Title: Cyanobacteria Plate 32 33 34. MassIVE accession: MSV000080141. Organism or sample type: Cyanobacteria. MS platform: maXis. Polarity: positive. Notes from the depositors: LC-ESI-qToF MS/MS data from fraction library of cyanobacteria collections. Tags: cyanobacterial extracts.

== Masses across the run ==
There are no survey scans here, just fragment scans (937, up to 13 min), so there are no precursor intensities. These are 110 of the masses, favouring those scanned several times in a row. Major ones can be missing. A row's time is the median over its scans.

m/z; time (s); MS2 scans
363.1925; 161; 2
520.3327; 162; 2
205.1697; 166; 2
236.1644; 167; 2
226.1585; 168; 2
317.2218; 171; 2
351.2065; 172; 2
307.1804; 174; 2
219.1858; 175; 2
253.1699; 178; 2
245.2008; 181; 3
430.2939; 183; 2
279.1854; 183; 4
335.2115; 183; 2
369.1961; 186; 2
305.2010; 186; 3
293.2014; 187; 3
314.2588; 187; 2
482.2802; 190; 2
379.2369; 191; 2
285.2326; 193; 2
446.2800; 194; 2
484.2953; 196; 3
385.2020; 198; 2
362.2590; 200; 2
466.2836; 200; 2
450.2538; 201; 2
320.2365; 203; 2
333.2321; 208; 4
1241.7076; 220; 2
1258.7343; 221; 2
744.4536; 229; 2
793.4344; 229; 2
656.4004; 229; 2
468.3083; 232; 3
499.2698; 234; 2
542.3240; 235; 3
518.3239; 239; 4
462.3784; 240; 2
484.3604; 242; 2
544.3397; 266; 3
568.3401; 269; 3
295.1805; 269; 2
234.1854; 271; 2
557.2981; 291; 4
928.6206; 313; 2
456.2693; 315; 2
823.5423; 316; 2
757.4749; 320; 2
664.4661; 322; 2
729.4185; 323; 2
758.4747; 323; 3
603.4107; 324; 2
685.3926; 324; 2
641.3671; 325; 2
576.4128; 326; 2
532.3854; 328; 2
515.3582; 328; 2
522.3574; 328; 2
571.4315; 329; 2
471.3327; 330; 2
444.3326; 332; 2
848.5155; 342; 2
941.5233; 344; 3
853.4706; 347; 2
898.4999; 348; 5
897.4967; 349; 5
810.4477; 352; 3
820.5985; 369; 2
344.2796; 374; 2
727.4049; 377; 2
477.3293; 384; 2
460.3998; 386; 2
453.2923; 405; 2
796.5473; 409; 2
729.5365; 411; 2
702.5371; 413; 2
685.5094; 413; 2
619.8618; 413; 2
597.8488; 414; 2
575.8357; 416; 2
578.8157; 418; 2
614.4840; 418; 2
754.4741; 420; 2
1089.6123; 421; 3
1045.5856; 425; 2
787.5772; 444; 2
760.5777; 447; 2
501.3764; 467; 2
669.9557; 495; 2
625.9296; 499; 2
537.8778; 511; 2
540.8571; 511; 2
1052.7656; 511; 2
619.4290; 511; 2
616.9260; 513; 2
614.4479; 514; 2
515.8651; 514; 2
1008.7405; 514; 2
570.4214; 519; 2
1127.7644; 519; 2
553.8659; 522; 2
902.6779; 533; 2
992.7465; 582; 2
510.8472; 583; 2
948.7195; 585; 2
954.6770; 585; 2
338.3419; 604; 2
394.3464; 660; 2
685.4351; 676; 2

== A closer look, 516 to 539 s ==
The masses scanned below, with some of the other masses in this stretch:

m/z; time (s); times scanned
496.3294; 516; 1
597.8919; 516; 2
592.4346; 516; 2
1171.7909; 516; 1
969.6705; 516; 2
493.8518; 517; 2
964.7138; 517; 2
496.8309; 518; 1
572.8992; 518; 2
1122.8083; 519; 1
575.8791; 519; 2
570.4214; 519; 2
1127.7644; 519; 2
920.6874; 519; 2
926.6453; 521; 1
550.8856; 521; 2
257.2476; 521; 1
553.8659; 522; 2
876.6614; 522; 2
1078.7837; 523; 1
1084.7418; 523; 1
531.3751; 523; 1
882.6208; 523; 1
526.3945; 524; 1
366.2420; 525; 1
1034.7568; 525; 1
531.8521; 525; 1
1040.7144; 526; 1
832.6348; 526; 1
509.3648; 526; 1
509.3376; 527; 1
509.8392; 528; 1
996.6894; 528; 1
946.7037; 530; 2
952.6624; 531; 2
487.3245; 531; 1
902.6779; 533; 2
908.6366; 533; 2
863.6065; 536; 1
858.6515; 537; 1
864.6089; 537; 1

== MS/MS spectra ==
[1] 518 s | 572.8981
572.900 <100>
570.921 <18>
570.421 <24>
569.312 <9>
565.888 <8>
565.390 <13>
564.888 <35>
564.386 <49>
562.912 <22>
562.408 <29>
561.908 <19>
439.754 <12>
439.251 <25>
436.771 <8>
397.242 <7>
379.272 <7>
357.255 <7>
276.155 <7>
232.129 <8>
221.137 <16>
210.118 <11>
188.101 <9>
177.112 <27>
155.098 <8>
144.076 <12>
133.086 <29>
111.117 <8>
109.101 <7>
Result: Low-mass fragments fit 111.117 C8H15+, 109.101 C8H13+.

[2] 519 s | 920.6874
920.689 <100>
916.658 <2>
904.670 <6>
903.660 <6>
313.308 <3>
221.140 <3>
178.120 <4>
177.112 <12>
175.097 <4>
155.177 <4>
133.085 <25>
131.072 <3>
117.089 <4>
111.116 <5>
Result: C46H98NO16+; most likely C46H94O16 as [M+NH4]+. No structure assigned.
Ranked candidates for C46H94O16 [M+NH4]+:
CCCCCCCCCCCCCCCCOCCOCCOCCOCCOCCOCCOCCOCCOCCOCCOCCOCCOCCOCCOCCO 0.45
other 0.55
Peak formulas, by exact mass:
m/z 111.116 C8H15+
m/z 133.085 C6H13O3+
m/z 175.097 C8H15O4+
m/z 221.140 C13H19NO2+•
m/z 313.308 C20H41O2+
m/z 903.660 C46H95O16+ loss of NH3
m/z 920.689 precursor

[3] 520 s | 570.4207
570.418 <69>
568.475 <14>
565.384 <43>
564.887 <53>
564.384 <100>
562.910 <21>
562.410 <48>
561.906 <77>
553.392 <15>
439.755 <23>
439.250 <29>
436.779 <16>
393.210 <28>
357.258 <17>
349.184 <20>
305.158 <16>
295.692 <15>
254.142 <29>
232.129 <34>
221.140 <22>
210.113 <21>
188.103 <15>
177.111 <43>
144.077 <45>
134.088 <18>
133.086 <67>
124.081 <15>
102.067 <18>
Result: Neutral losses: NH3 to 553.392. Low-mass fragments fit 133.086 C6H13O3+.

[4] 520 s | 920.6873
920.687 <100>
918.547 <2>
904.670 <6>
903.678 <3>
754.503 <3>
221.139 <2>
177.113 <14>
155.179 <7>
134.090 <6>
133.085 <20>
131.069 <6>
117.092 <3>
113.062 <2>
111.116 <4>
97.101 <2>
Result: [M+NH4]+ of C46H94O16; a weak lead is CCCCCCCCCCCCCCCCOCCOCCOCCOCCOCCOCCOCCOCCOCCOCCOCCOCCOCCOCCOCCO or something close to it.
Peak formulas, by exact mass:
m/z 97.101 C7H13+
m/z 111.116 C8H15+
m/z 117.092 C6H13O2+
m/z 131.069 C6H11O3+
m/z 133.085 C6H13O3+
m/z 155.179 C11H23+
m/z 221.139 C10H21O5+
m/z 920.687 precursor

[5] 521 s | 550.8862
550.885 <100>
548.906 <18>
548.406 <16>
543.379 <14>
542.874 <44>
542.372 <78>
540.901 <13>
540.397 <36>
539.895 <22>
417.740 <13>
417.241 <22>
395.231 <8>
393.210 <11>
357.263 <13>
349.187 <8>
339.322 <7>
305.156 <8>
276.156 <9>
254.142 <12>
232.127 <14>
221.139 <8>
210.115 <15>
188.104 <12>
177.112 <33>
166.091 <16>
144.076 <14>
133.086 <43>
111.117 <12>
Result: Low-mass fragments fit 133.086 C6H13O3+, 111.117 C8H15+.

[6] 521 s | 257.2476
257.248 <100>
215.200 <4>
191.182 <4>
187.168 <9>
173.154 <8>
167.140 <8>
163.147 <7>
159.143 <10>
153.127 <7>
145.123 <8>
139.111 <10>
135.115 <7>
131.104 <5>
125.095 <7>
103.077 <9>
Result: C16H33O2+; most likely C16H32O2 as [M+H]+. No structure assigned.

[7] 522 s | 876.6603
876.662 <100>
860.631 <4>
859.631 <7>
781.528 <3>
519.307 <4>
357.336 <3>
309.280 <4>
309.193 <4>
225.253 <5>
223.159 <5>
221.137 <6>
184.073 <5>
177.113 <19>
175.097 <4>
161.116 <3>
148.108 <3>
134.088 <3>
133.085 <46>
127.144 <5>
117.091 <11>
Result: C44H94NO15+; most likely C44H90O15 as [M+NH4]+. No structure assigned. Likely class: Organooxygen compounds.
Ranked candidates for C44H90O15 [M+NH4]+:
CCCCCCCCCCCCCCCCOCCOCCOCCOCCOCCOCCOCCOCCOCCOCCOCCOCCOCCOCCO 0.48
other 0.52
Peak formulas, by exact mass:
m/z 117.091 C6H13O2+
m/z 133.085 C6H13O3+
m/z 161.116 C8H17O3+
m/z 175.097 C8H15O4+
m/z 221.137 C10H21O5+
m/z 309.280 C20H37O2+
m/z 357.336 C22H45O3+
m/z 859.631 C44H91O15+ loss of NH3
m/z 860.631 C43H90NO15+ loss of CH4
m/z 876.662 precursor

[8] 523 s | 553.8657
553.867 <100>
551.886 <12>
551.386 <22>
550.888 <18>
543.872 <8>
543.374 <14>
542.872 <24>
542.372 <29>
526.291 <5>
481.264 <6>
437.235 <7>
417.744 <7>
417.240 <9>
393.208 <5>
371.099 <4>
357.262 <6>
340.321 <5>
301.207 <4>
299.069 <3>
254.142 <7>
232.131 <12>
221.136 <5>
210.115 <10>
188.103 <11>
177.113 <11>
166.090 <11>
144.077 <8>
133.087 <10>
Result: Low-mass fragments fit 133.087 C6H13O3+.

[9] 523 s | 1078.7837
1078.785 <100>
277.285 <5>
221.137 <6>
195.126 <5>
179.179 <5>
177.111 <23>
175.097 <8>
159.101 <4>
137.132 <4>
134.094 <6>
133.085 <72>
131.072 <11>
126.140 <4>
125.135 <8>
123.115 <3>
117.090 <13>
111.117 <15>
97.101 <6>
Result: Low-mass fragments fit 137.132 C10H17+, 111.117 C8H15+, 97.101 C7H13+.

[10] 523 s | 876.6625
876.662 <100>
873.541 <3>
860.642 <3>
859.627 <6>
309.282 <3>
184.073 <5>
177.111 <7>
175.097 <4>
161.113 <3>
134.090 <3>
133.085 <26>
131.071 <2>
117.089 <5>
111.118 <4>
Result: C44H94NO15+; most likely C44H90O15 as [M+NH4]+. No structure assigned. Likely class: Organooxygen compounds.
Ranked candidates for C44H90O15 [M+NH4]+:
CCCCCCCCCCCCCCCCOCCOCCOCCOCCOCCOCCOCCOCCOCCOCCOCCOCCOCCOCCO 0.48
other 0.52
Peak formulas, by exact mass:
m/z 131.071 C6H11O3+
m/z 133.085 C6H13O3+
m/z 175.097 C8H15O4+
m/z 876.662 precursor

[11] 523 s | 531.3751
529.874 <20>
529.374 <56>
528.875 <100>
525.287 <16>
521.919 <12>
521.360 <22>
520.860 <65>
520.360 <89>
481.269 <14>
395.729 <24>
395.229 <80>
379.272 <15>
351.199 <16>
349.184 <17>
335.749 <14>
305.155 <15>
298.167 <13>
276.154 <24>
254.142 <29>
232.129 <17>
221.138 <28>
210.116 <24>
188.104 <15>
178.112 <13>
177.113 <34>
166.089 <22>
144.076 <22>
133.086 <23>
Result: Low-mass fragments fit 144.076 C5H10N3O2+, 133.086 C6H13O3+.

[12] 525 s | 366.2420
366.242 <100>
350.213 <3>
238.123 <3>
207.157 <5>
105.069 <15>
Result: Best ion formula, uncertain: C24H32NO2+.
Peak formulas, by exact mass:
m/z 105.069 C8H9+
m/z 238.123 C16H16NO+
m/z 350.213 C23H28NO2+ loss of CH4
m/z 366.242 precursor

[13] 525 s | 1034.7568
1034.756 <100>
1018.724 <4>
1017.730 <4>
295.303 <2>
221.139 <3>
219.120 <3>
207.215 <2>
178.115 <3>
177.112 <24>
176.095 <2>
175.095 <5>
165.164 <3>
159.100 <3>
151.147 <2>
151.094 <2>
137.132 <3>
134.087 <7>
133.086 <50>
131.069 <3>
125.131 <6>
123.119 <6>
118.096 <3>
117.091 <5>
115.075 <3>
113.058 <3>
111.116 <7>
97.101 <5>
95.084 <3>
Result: Low-mass fragments fit 165.164 C12H21+, 137.132 C10H17+, 111.116 C8H15+, 97.101 C7H13+.

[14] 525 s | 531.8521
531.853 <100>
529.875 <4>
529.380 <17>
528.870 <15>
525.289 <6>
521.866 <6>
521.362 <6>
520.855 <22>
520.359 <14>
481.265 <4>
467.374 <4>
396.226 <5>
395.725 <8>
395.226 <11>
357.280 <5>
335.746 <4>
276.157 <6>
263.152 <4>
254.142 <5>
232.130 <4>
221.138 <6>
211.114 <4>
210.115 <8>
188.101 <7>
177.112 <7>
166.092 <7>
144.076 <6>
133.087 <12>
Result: Low-mass fragments fit 144.076 C5H10N3O2+.

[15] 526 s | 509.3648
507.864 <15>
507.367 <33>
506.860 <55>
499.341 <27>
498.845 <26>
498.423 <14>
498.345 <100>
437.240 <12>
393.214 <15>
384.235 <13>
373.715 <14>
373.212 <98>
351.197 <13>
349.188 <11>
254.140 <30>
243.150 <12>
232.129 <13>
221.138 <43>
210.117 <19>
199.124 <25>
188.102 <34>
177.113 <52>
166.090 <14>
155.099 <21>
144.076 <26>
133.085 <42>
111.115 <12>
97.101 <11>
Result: Low-mass fragments fit 144.076 C5H10N3O2+, 97.101 C7H13+.

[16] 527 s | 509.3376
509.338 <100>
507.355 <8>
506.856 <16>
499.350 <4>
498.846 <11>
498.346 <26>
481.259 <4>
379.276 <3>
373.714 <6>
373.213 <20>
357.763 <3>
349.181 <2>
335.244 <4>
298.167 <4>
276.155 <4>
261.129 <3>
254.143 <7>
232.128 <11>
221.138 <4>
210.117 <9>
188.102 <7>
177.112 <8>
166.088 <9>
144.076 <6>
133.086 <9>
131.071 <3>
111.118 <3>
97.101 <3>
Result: Low-mass fragments fit 144.076 C5H10N3O2+, 133.086 C6H13O3+, 131.071 C6H11O3+, 111.118 C8H15+, 97.101 C7H13+.

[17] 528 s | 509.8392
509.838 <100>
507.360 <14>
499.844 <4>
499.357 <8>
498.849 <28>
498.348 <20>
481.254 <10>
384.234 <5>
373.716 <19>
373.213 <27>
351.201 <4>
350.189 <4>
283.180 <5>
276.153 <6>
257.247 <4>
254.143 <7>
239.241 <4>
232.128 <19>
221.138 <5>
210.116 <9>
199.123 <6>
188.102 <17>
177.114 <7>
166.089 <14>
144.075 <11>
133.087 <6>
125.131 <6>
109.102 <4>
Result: Low-mass fragments fit 125.131 C9H17+, 109.102 C8H13+.

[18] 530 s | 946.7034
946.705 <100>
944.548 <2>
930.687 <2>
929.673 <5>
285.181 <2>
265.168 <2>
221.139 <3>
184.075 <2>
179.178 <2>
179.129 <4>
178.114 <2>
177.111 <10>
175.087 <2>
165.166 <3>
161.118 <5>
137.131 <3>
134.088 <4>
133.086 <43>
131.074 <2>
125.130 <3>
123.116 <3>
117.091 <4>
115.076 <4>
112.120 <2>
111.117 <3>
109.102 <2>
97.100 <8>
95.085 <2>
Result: Neutral losses: NH3 to 929.673. Low-mass fragments fit 115.076 C6H11O2+, 111.117 C8H15+, 109.102 C8H13+, 97.100 C7H13+.

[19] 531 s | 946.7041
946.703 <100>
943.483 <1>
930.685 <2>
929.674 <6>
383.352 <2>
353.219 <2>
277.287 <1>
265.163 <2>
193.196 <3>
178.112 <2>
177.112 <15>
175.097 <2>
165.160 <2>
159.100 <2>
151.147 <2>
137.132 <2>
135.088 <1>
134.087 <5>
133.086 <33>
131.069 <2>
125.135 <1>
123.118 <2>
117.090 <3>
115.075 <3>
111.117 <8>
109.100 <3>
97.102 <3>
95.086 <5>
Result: Neutral losses: NH3 to 929.674. Low-mass fragments fit 137.132 C10H17+, 133.086 C6H13O3+, 111.117 C8H15+, 95.086 C7H11+.

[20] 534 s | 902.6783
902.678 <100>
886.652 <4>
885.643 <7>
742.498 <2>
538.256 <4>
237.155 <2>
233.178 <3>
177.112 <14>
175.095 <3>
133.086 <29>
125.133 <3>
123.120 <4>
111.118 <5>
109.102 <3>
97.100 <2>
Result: Low-mass fragments fit 125.133 C9H17+, 109.102 C8H13+, 97.100 C7H13+.

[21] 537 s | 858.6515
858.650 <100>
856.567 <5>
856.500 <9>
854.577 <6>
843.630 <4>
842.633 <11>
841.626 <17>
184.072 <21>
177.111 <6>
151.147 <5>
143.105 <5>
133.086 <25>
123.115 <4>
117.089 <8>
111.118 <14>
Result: Neutral losses: NH3 to 841.626. Low-mass fragments fit 133.086 C6H13O3+.

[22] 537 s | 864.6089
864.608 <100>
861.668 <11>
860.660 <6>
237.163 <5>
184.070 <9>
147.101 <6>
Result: Best ion formula, uncertain: C49H87NO9P+.

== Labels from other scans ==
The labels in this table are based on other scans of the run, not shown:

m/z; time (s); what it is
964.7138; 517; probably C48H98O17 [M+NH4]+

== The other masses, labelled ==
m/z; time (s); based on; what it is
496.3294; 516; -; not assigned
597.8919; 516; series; likely an ethoxylated polymer, one of a series 44.026 Da apart in neutral mass
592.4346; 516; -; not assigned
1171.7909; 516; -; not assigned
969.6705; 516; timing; probably [M+Na]+ of the molecule that gives 964.7138 (C48H98O17)
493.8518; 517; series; likely an ethoxylated polymer, one of a series 44.026 Da apart in neutral mass
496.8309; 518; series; likely an ethoxylated polymer, one of a series 44.026 Da apart in neutral mass
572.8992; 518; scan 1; not assigned
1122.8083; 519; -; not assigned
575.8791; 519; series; likely an ethoxylated polymer, one of a series 44.026 Da apart in neutral mass
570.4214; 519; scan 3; not assigned
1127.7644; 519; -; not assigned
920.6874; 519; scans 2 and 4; tentatively CCCCCCCCCCCCCCCCOCCOCCOCCOCCOCCOCCOCCOCCOCCOCCOCCOCCOCCOCCOCCO or an isomer, C46H94O16 [M+NH4]+, usually a lab contaminant
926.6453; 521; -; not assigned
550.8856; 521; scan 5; not assigned
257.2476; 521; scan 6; probably C16H32O2 [M+H]+
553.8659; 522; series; likely an ethoxylated polymer, one of a series 44.026 Da apart in neutral mass
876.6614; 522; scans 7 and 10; probably C44H90O15 [M+NH4]+
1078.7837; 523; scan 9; not assigned
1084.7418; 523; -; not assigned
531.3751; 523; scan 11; not assigned
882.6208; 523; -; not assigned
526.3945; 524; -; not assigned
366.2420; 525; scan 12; tentatively C24H32NO2+
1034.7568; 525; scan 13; not assigned
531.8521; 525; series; likely an ethoxylated polymer, one of a series 44.026 Da apart in neutral mass
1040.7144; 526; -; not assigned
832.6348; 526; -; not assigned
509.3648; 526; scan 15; not assigned
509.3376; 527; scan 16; not assigned
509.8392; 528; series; likely an ethoxylated polymer, one of a series 44.026 Da apart in neutral mass
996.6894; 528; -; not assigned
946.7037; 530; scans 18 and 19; not assigned
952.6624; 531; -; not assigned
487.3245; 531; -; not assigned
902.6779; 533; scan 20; not assigned
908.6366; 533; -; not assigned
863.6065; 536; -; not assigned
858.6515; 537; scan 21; not assigned
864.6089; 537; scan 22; tentatively C49H87NO9P+

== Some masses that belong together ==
- At 517 s, 2 masses probably come from one molecule, C48H98O17: 964.7138 [M+NH4]+ and 969.6705 [M+Na]+.